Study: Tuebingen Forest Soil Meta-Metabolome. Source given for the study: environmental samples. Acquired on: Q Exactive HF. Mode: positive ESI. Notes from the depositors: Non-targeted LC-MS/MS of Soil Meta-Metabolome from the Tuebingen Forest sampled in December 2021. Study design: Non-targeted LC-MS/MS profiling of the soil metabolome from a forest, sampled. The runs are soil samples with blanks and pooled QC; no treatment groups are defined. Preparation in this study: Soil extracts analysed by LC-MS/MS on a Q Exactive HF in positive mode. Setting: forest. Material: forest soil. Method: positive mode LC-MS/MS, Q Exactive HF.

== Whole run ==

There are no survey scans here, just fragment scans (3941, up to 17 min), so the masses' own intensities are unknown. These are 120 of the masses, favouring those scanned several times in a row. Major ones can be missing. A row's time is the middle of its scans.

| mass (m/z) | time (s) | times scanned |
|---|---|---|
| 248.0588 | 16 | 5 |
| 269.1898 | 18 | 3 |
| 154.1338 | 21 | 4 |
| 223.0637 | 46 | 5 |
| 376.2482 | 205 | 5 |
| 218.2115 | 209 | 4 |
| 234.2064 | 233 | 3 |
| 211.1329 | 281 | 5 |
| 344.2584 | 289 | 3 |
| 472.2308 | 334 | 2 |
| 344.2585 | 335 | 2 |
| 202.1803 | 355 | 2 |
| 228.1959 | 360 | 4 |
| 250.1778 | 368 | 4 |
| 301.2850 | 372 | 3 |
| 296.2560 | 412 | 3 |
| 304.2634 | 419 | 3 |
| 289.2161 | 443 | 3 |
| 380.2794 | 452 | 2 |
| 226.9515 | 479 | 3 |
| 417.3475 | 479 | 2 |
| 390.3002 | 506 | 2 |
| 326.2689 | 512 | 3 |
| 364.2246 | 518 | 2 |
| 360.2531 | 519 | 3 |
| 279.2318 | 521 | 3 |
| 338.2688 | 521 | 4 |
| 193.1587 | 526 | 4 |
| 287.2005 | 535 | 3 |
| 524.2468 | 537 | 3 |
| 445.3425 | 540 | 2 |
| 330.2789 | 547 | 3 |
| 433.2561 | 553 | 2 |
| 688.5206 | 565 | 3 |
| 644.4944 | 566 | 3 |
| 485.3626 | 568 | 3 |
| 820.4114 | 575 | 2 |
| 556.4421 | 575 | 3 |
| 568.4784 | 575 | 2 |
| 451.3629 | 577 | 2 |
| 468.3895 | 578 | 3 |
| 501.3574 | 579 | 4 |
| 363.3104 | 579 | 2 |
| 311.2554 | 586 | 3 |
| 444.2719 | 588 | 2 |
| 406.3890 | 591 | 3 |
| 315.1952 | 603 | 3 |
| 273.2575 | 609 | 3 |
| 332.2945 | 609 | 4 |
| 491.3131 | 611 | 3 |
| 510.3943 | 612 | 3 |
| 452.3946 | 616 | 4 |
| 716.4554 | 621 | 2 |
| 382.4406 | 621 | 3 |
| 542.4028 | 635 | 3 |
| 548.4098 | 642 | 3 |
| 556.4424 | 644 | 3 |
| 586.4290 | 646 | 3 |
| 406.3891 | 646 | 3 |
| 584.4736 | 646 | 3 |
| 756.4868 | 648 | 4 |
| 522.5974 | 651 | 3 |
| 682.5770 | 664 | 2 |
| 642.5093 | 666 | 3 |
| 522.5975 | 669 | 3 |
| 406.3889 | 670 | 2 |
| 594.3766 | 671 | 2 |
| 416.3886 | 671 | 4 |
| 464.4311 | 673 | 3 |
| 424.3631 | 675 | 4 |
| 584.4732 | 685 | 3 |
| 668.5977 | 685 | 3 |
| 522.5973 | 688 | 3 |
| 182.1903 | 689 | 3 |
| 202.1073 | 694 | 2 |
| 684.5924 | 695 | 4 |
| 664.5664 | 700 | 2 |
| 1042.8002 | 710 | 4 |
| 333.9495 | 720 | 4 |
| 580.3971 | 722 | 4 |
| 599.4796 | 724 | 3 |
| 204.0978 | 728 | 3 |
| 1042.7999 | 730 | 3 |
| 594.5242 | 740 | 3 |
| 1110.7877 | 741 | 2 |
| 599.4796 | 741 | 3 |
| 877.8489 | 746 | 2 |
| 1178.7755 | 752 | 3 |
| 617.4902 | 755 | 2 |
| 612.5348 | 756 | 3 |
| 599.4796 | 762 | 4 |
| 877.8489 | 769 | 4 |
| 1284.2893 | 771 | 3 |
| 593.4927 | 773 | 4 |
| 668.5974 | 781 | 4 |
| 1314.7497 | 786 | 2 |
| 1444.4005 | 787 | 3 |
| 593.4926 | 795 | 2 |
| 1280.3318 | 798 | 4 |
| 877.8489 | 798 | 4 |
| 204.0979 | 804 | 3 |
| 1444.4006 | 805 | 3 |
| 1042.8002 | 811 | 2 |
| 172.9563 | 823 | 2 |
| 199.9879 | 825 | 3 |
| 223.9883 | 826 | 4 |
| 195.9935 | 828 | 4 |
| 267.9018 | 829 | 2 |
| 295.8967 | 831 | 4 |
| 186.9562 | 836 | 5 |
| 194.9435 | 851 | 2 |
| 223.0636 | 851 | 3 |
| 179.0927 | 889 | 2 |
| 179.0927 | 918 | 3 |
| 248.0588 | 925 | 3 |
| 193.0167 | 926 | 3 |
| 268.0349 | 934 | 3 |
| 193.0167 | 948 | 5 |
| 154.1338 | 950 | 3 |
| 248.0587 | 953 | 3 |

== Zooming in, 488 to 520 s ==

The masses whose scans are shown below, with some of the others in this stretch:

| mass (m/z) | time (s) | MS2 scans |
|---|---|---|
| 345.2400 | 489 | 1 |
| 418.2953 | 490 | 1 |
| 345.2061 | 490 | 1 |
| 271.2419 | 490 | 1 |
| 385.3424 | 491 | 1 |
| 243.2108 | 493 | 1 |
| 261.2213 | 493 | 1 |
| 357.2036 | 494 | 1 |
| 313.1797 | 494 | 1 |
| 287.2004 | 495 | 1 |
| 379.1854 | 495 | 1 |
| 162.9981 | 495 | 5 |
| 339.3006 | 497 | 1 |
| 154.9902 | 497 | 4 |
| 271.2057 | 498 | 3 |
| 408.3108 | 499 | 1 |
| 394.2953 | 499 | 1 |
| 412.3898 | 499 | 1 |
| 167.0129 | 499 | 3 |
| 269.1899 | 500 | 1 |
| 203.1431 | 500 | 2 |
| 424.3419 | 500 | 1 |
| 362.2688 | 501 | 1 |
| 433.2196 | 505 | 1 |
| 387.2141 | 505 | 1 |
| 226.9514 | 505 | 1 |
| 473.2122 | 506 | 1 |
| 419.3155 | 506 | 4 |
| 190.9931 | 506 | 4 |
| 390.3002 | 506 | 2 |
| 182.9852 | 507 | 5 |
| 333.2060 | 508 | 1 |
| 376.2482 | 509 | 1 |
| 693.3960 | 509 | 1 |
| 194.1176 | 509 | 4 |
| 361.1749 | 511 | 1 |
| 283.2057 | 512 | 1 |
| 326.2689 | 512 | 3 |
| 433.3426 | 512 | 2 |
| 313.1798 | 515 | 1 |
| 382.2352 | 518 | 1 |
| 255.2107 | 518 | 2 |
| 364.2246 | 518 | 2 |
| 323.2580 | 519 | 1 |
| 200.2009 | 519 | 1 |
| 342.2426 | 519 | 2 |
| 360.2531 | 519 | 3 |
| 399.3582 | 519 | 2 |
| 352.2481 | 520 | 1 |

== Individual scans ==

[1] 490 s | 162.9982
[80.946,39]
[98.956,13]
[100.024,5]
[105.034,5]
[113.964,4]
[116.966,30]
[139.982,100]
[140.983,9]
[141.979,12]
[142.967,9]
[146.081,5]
Likely inorganic or metal-containing ion.

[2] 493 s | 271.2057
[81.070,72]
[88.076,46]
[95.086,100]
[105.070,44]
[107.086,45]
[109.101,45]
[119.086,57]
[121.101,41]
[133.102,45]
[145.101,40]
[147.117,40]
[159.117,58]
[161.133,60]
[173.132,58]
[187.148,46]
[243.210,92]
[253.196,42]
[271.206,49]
Mass differences fit H2O to 253.196, CO to 243.210. Low-mass fragments fit 161.133 C12H17+, 159.117 C12H15+, 147.117 C11H15+, 145.101 C11H13+, 133.102 C10H13+, 121.101 C9H13+, 119.086 C9H11+, 109.101 C8H13+, 107.086 C8H11+, 105.070 C8H9+, 95.086 C7H11+, 81.070 C6H9+. No formula scored well. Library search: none.

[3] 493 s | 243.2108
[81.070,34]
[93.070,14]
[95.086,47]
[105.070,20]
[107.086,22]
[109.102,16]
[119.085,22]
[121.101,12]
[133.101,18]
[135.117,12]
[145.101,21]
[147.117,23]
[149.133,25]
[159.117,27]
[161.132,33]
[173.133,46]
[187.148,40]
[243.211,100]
Ion formula C18H27+; adduct and structure open.
Assigned peaks: m/z 243.211 C18H27+ (precursor) | m/z 187.148 C14H19+ (loss of C4H8) | m/z 173.133 C13H17+ (loss of C5H10) | m/z 161.132 C12H17+ (loss of C6H10) | m/z 159.117 C12H15+ (loss of C6H12) | m/z 149.133 C11H17+ (loss of C7H10) | m/z 147.117 C11H15+ (loss of C7H12) | m/z 145.101 C11H13+ (loss of C7H14) | m/z 135.117 C10H15+ (loss of C8H12) | m/z 133.101 C10H13+ (loss of C8H14) | m/z 121.101 C9H13+ (loss of C9H14) | m/z 119.085 C9H11+ (loss of C9H16) | m/z 109.102 C8H13+ (loss of C10H14) | m/z 107.086 C8H11+ (loss of C10H16) | m/z 105.070 C8H9+ (loss of C10H18) | m/z 95.086 C7H11+ (loss of C11H16) | m/z 93.070 C7H9+ (loss of C11H18) | m/z 81.070 C6H9+ (loss of C12H18)

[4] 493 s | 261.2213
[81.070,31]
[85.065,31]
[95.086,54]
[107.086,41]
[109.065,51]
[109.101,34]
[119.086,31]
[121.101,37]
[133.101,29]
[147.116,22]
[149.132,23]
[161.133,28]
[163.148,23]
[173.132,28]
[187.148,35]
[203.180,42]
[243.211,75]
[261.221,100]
Ion formula C18H29O+; adduct and structure open.
Assigned peaks: m/z 261.221 C18H29O+ (precursor) | m/z 243.211 C18H27+ (loss of H2O) | m/z 203.180 C15H23+ (loss of C3H6O) | m/z 187.148 C14H19+ (loss of C4H10O) | m/z 173.132 C13H17+ (loss of C5H12O) | m/z 163.148 C12H19+ (loss of C6H10O) | m/z 161.133 C12H17+ (loss of C6H12O) | m/z 149.132 C11H17+ (loss of C7H12O) | m/z 147.116 C11H15+ (loss of C7H14O) | m/z 133.101 C10H13+ (loss of C8H16O) | m/z 121.101 C9H13+ (loss of C9H16O) | m/z 119.086 C9H11+ (loss of C9H18O) | m/z 109.101 C8H13+ (loss of C10H16O) | m/z 109.065 C7H9O+ (loss of C11H20) | m/z 107.086 C8H11+ (loss of C10H18O) | m/z 95.086 C7H11+ (loss of C11H18O) | m/z 85.065 C5H9O+ (loss of C13H20) | m/z 81.070 C6H9+ (loss of C12H20O)

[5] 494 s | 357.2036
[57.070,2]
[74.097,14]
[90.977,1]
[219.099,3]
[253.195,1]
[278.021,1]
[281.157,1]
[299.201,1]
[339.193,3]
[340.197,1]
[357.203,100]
Ion formula C20H30NaO4+; adduct and structure open. A better scan would help confirm this.

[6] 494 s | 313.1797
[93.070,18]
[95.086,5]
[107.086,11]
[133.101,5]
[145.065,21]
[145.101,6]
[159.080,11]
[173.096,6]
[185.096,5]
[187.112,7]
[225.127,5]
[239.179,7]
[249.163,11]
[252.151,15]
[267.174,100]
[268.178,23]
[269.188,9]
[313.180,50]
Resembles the [M+H-H2O]+ spectrum of 7-hydroxy-1,4a-dimethyl-9-oxo-7-propan-2-yl-2,3,4,4b,5,6,10,10a-octahydrophenanthrene-1-carboxylic acid (CC(C)C1(O)C=C2C(=O)CC3C(C)(C(=O)O)CCCC3(C)C2CC1, m/z 317.2111); the precursor differs by -H4. Ion formula C20H25O3+. The formula is firmer than the structure.
Assigned peaks: m/z 313.180 C20H25O3+ (precursor) | m/z 267.174 C19H23O+ (loss of CH2O2) | m/z 239.179 C18H23+ (loss of C2H2O3) | m/z 225.127 C16H17O+ (loss of C4H8O2) | m/z 185.096 C13H13O+ (loss of C7H12O2) | m/z 159.080 C11H11O+ (loss of C9H14O2) | m/z 145.101 C11H13+ (loss of C9H12O3) | m/z 145.065 C10H9O+ (loss of C10H16O2) | m/z 133.101 C10H13+ (loss of C10H12O3) | m/z 107.086 C8H11+ | m/z 95.086 C7H11+ | m/z 93.070 C7H9+

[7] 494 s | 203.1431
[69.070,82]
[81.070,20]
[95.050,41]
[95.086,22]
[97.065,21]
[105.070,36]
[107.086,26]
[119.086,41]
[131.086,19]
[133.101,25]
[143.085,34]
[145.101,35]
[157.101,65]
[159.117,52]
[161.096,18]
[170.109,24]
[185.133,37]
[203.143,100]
Ion formula C14H19O+; adduct and structure open.
Assigned peaks: m/z 203.143 C14H19O+ (precursor) | m/z 185.133 C14H17+ (loss of H2O) | m/z 170.109 C13H14+• | m/z 161.096 C11H13O+ (loss of C3H6) | m/z 159.117 C12H15+ (loss of C2H4O) | m/z 157.101 C12H13+ (loss of C2H6O) | m/z 145.101 C11H13+ (loss of C3H6O) | m/z 143.085 C11H11+ (loss of C3H8O) | m/z 133.101 C10H13+ (loss of C4H6O) | m/z 131.086 C10H11+ (loss of C4H8O) | m/z 119.086 C9H11+ (loss of C5H8O) | m/z 107.086 C8H11+ (loss of C6H8O) | m/z 105.070 C8H9+ (loss of C6H10O) | m/z 97.065 C6H9O+ (loss of C8H10) | m/z 95.086 C7H11+ (loss of C7H8O) | m/z 95.050 C6H7O+ (loss of C8H12) | m/z 81.070 C6H9+ (loss of C8H10O) | m/z 69.070 C5H9+ (loss of C9H10O)

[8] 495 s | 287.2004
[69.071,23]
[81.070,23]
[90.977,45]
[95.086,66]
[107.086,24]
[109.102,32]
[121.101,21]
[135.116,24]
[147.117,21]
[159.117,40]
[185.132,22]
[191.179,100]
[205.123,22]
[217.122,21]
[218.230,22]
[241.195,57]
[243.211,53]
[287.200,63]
Ion formula C19H27O2+; adduct and structure open.
Assigned peaks: m/z 287.200 C19H27O2+ (precursor) | m/z 243.211 C18H27+ (loss of CO2) | m/z 241.195 C18H25+ (loss of CH2O2) | m/z 217.122 C14H17O2+ (loss of C5H10) | m/z 205.123 C13H17O2+ (loss of C6H10) | m/z 191.179 C14H23+ (loss of C5H4O2) | m/z 185.132 C14H17+ (loss of C5H10O2) | m/z 159.117 C12H15+ (loss of C7H12O2) | m/z 147.117 C11H15+ (loss of C8H12O2) | m/z 135.116 C10H15+ (loss of C9H12O2) | m/z 121.101 C9H13+ (loss of C10H14O2) | m/z 109.102 C8H13+ (loss of C11H14O2) | m/z 107.086 C8H11+ (loss of C11H16O2) | m/z 95.086 C7H11+ (loss of C12H16O2) | m/z 81.070 C6H9+ | m/z 69.071 C5H9+

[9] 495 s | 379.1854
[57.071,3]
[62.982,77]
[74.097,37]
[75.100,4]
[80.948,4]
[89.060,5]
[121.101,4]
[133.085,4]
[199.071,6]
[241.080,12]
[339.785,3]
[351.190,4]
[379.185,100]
Low-mass fragments fit 89.060 C4H9O2+, 74.097 C4H12N+. No formula scored well. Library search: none.

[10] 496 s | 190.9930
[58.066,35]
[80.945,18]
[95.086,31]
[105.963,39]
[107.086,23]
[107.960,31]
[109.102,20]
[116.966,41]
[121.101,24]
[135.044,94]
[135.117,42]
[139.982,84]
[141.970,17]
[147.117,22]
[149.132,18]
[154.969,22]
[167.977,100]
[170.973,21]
Likely inorganic or metal-containing ion.

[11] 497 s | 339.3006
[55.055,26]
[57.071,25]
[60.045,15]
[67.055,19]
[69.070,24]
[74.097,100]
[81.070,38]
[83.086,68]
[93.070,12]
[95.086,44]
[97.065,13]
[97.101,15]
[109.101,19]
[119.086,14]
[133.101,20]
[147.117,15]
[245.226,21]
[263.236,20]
Tentative composition C20H39N2O2+. Another ion of the same compound would help confirm this.
Assigned peaks: m/z 245.226 C18H29+ | m/z 147.117 C11H15+ | m/z 133.101 C10H13+ | m/z 119.086 C9H11+ | m/z 109.101 C8H13+ | m/z 97.101 C7H13+ | m/z 97.065 C6H9O+ | m/z 95.086 C7H11+ | m/z 93.070 C7H9+ | m/z 83.086 C6H11+ | m/z 81.070 C6H9+ | m/z 74.097 C4H12N+ | m/z 69.070 C5H9+ | m/z 67.055 C5H7+ | m/z 60.045 C2H6NO+ | m/z 57.071 C4H9+ | m/z 55.055 C4H7+

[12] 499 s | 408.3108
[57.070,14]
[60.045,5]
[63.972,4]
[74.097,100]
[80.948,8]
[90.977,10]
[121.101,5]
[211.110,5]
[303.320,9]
Ion formula C24H42NO4+; adduct and structure open.
Assigned peaks: m/z 121.101 C9H13+ | m/z 74.097 C4H12N+ | m/z 60.045 C2H6NO+ | m/z 57.070 C4H9+

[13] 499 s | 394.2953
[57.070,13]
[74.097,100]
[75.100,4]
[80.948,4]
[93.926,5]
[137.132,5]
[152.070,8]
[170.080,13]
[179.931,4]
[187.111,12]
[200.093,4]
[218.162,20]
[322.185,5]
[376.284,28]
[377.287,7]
Ion formula C23H40NO4+; adduct and structure open.
Assigned peaks: m/z 376.284 C23H38NO3+ (loss of H2O) | m/z 187.111 C13H15O+ | m/z 170.080 C8H12NO3+ | m/z 152.070 C8H10NO2+ | m/z 137.132 C10H17+ | m/z 74.097 C4H12N+ | m/z 57.070 C4H9+

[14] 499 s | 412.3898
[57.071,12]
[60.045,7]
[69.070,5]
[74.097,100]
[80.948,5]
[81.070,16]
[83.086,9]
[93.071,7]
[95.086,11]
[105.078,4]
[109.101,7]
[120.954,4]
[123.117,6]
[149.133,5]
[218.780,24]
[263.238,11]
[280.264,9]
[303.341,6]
Tentative composition C24H50N3O2+. Another ion of the same compound would help confirm this.
Assigned peaks: m/z 280.264 C18H34NO+ (loss of C6H16N2O) | m/z 149.133 C11H17+ | m/z 123.117 C9H15+ | m/z 109.101 C8H13+ | m/z 95.086 C7H11+ | m/z 93.071 C7H9+ | m/z 83.086 C6H11+ | m/z 81.070 C6H9+ | m/z 74.097 C4H12N+ | m/z 69.070 C5H9+ | m/z 60.045 C2H6NO+ | m/z 57.071 C4H9+

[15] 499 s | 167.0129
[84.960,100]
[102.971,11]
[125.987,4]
Likely inorganic or metal-containing ion.

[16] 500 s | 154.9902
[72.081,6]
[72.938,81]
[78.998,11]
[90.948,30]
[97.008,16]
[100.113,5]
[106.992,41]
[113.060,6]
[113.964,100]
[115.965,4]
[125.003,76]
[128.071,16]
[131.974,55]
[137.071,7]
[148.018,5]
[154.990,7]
Reads as iron adduct ion (FeC4H7N2O+).

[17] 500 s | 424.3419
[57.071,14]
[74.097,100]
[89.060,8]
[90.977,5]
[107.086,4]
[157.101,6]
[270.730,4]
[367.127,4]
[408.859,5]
Tentative composition C25H46NO4+.
Assigned peaks: m/z 157.101 C12H13+ | m/z 107.086 C8H11+ | m/z 74.097 C4H12N+ | m/z 57.071 C4H9+

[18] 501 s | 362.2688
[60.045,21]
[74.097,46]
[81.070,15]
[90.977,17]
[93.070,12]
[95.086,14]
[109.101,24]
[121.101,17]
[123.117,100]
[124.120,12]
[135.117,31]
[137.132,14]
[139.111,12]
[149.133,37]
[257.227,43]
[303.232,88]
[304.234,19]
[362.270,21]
Ion C22H36NO3+, likely [M+H]+ of C22H35NO3; structure open.
Assigned peaks: m/z 362.270 C22H36NO3+ (precursor) | m/z 303.232 C20H31O2+ (loss of C2H5NO) | m/z 257.227 C19H29+ (loss of C3H7NO3) | m/z 149.133 C11H17+ | m/z 139.111 C9H15O+ | m/z 137.132 C10H17+ | m/z 135.117 C10H15+ | m/z 123.117 C9H15+ | m/z 121.101 C9H13+ | m/z 109.101 C8H13+ | m/z 95.086 C7H11+ | m/z 93.070 C7H9+ | m/z 81.070 C6H9+ | m/z 74.097 C4H12N+ | m/z 60.045 C2H6NO+

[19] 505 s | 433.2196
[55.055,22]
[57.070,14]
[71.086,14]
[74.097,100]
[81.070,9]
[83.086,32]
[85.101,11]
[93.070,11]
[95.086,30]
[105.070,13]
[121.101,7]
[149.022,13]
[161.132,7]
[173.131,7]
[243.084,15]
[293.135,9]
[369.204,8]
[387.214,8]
Tentative composition C22H34NaO7+. Another ion of the same compound would help confirm this.
Assigned peaks: m/z 387.214 C21H32NaO5+ (loss of CH2O2) | m/z 369.204 C21H30NaO4+ (loss of CH2O2 + H2O) | m/z 293.135 C14H22NaO5+ (loss of C8H12O2) | m/z 243.084 C9H16NaO6+ (loss of C13H18O) | m/z 161.132 C12H17+ | m/z 121.101 C9H13+ | m/z 105.070 C8H9+ | m/z 95.086 C7H11+ | m/z 93.070 C7H9+ | m/z 85.101 C6H13+ | m/z 83.086 C6H11+ | m/z 81.070 C6H9+ | m/z 71.086 C5H11+ | m/z 57.070 C4H9+ | m/z 55.055 C4H7+

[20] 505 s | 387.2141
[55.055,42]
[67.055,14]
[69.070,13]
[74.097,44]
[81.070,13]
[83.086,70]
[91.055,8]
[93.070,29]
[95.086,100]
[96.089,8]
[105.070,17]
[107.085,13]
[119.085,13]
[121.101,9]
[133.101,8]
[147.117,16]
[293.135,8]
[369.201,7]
Ion C21H32NaO5+, likely [M+Na]+ of C21H32O5; structure open.
Ranked candidates for C21H32O5 [M+Na]+: 0.09 Tetrahydrocortisone, CC12CCC(O)CC1CCC1C2C(=O)CC2(C)C1CCC2(O)C(=O)CO | 0.06 Tetrahydroaldosterone, CC12CCC(O)CC1CCC1C2C2CC3(C(O)O2)C(C(=O)CO)CCC13 | 0.04 Insignin A, CC(=O)C1COC(O)C2(O)C3CC=C4CC(O)CCC4(C)C3CCC12C | 0.81 none of these
Assigned peaks: m/z 147.117 C11H15+ | m/z 133.101 C10H13+ | m/z 121.101 C9H13+ | m/z 119.085 C9H11+ | m/z 107.085 C8H11+ | m/z 105.070 C8H9+ | m/z 95.086 C7H11+ | m/z 93.070 C7H9+ | m/z 91.055 C7H7+ | m/z 83.086 C6H11+ | m/z 81.070 C6H9+ | m/z 69.070 C5H9+ | m/z 67.055 C5H7+ | m/z 55.055 C4H7+

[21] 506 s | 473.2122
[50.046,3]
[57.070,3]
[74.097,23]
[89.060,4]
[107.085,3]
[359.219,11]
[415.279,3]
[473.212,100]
Low-mass fragments fit 107.085 C8H11+, 89.060 C4H9O2+. Possible markers: 89.060 (polyethylene glycol unit). No formula scored well. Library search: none.

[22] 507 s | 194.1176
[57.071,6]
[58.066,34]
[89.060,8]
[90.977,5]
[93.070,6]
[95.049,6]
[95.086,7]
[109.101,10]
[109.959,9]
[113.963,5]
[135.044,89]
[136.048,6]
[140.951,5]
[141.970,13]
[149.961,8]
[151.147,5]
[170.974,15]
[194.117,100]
Ion C11H16NO2+, likely [M+H]+ of C11H15NO2; structure open.
Assigned peaks: m/z 194.117 C11H16NO2+ (precursor) | m/z 135.044 C8H7O2+ (loss of C3H9N) | m/z 109.101 C8H13+ (loss of C3H3NO2) | m/z 95.086 C7H11+ (loss of C4H5NO2) | m/z 95.049 C6H7O+ (loss of C5H9NO) | m/z 93.070 C7H9+ (loss of C4H7NO2) | m/z 58.066 C3H8N+ (loss of C8H8O2) | m/z 57.071 C4H9+ (loss of C7H7NO2)

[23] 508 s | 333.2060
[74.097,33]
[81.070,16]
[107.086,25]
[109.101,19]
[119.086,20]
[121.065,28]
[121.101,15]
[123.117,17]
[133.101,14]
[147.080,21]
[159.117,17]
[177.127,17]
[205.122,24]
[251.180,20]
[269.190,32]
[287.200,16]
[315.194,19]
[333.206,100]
Ion formula C20H29O4+; adduct and structure open.
Assigned peaks: m/z 333.206 C20H29O4+ (precursor) | m/z 287.200 C19H27O2+ (loss of CH2O2) | m/z 269.190 C19H25O+ (loss of CH2O2 + H2O) | m/z 251.180 C19H23+ | m/z 205.122 C13H17O2+ (loss of C7H12O2) | m/z 177.127 C12H17O+ (loss of C8H12O3) | m/z 159.117 C12H15+ (loss of C8H14O4) | m/z 147.080 C10H11O+ (loss of C10H18O3) | m/z 133.101 C10H13+ | m/z 123.117 C9H15+ | m/z 121.101 C9H13+ | m/z 121.065 C8H9O+ | m/z 119.086 C9H11+ | m/z 109.101 C8H13+ | m/z 107.086 C8H11+ | m/z 81.070 C6H9+

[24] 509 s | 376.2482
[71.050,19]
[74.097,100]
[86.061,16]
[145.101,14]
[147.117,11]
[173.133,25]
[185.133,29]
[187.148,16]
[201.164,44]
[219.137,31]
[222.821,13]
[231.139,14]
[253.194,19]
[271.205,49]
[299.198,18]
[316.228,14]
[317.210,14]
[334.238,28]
Ion C22H34NO4+, likely [M+H]+ of C22H33NO4; structure open.
Assigned peaks: m/z 334.238 C20H32NO3+ (loss of C2H2O) | m/z 316.228 C20H30NO2+ (loss of C2H4O2) | m/z 253.194 C19H25+ (loss of C3H9NO4) | m/z 231.139 C15H19O2+ (loss of C7H15NO2) | m/z 201.164 C15H21+ (loss of C7H13NO4) | m/z 187.148 C14H19+ (loss of C8H15NO4) | m/z 185.133 C14H17+ (loss of C8H17NO4) | m/z 173.133 C13H17+ | m/z 147.117 C11H15+ | m/z 145.101 C11H13+ | m/z 86.061 C4H8NO+ | m/z 74.097 C4H12N+ | m/z 71.050 C4H7O+

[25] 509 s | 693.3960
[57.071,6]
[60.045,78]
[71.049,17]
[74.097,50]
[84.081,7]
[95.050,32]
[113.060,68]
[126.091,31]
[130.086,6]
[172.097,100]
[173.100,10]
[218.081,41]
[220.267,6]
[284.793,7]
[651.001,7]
Low-mass fragments fit 172.097 C8H14NO3+, 130.086 C6H12NO2+, 126.091 C7H12NO+, 113.060 C6H9O2+, 95.050 C6H7O+, 84.081 C5H10N+, 74.097 C4H12N+, 71.049 C4H7O+. No formula scored well. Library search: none.

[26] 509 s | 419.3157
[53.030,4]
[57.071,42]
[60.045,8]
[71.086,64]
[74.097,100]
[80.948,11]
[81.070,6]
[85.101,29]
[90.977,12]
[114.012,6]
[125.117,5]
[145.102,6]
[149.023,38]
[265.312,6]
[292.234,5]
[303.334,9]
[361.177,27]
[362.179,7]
Ion C26H43O4+, likely [M+H]+ of C26H42O4; structure open. Likely class: Benzene and substituted derivatives.
Assigned peaks: m/z 149.023 C8H5O3+ | m/z 145.102 C11H13+ | m/z 85.101 C6H13+ | m/z 81.070 C6H9+ | m/z 71.086 C5H11+ | m/z 57.071 C4H9+

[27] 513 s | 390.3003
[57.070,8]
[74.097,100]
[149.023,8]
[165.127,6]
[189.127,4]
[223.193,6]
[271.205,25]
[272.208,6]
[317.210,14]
Ion formula C24H40NO3+; adduct and structure open. Likely class: Prenol lipids.
Assigned peaks: m/z 271.205 C19H27O+ (loss of C5H13NO2) | m/z 189.127 C13H17O+ | m/z 165.127 C11H17O+ | m/z 149.023 C8H5O3+ | m/z 57.070 C4H9+

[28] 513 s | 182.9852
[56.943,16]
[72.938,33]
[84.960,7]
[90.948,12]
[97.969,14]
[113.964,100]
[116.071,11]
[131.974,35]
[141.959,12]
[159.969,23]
Likely inorganic or metal-containing ion.

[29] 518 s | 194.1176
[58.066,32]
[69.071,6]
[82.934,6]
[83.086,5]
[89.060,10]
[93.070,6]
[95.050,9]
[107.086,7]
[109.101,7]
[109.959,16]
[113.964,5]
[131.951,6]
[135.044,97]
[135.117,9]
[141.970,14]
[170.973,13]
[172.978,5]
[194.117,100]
Ion formula C11H16NO2+; adduct and structure open.
Assigned peaks: m/z 194.117 C11H16NO2+ (precursor) | m/z 135.117 C10H15+ (loss of CHNO2) | m/z 135.044 C8H7O2+ (loss of C3H9N) | m/z 109.101 C8H13+ (loss of C3H3NO2) | m/z 107.086 C8H11+ (loss of C3H5NO2) | m/z 95.050 C6H7O+ (loss of C5H9NO) | m/z 93.070 C7H9+ (loss of C4H7NO2) | m/z 83.086 C6H11+ (loss of C5H5NO2) | m/z 69.071 C5H9+ (loss of C6H7NO2) | m/z 58.066 C3H8N+ (loss of C8H8O2)

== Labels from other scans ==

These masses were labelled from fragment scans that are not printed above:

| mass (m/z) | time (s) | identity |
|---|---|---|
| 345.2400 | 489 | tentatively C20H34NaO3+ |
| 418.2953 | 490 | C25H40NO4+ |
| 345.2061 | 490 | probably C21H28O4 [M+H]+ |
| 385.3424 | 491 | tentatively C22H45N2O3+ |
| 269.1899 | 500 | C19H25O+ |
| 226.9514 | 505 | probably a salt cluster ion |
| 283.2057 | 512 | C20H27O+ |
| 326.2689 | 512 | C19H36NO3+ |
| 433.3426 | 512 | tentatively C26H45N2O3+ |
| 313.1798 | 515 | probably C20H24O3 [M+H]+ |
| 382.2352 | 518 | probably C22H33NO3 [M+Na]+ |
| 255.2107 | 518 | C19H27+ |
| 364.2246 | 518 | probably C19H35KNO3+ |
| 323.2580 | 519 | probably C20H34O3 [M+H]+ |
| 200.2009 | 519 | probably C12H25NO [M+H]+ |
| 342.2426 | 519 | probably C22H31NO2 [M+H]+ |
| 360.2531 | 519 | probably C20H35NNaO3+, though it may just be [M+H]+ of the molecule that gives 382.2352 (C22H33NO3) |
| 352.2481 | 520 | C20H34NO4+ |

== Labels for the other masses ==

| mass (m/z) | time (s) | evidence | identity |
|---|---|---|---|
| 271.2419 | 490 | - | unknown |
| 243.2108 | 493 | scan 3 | C18H27+ |
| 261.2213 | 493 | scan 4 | C18H29O+ |
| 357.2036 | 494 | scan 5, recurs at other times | probably C20H30NaO4+ (perhaps background, or a peak's tail) |
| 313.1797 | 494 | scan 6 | C20H25O3+ |
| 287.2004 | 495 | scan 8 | C19H27O2+ |
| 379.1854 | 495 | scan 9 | unknown |
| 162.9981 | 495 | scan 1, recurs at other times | probably an inorganic or metal-containing ion (perhaps background, or a peak's tail) |
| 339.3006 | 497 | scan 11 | tentatively C20H39N2O2+ |
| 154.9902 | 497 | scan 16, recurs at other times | probably an iron adduct ion (perhaps background, or a peak's tail) |
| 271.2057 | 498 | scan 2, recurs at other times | unknown (perhaps background, or a peak's tail) |
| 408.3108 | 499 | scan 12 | C24H42NO4+ |
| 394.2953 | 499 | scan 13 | C23H40NO4+ |
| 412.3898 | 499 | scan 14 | tentatively C24H50N3O2+ |
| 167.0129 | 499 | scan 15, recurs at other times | probably an inorganic or metal-containing ion (perhaps background, or a peak's tail) |
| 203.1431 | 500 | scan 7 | C14H19O+ |
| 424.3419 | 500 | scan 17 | tentatively C25H46NO4+ |
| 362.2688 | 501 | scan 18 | probably C22H35NO3 [M+H]+ |
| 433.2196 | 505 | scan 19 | tentatively C22H34NaO7+ |
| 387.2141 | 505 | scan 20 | probably C21H32O5 [M+Na]+ |
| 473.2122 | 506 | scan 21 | unknown |
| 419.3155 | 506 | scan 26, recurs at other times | probably C26H42O4 [M+H]+ (perhaps background, or a peak's tail) |
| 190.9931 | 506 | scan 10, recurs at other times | probably an inorganic or metal-containing ion (perhaps background, or a peak's tail) |
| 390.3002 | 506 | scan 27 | C24H40NO3+ |
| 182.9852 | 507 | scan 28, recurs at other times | probably an inorganic or metal-containing ion (perhaps background, or a peak's tail) |
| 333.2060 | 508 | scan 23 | C20H29O4+ |
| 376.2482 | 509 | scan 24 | probably C22H33NO4 [M+H]+ |
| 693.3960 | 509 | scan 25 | unknown |
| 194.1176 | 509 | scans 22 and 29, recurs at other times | probably C11H15NO2 [M+H]+ (perhaps background, or a peak's tail) |
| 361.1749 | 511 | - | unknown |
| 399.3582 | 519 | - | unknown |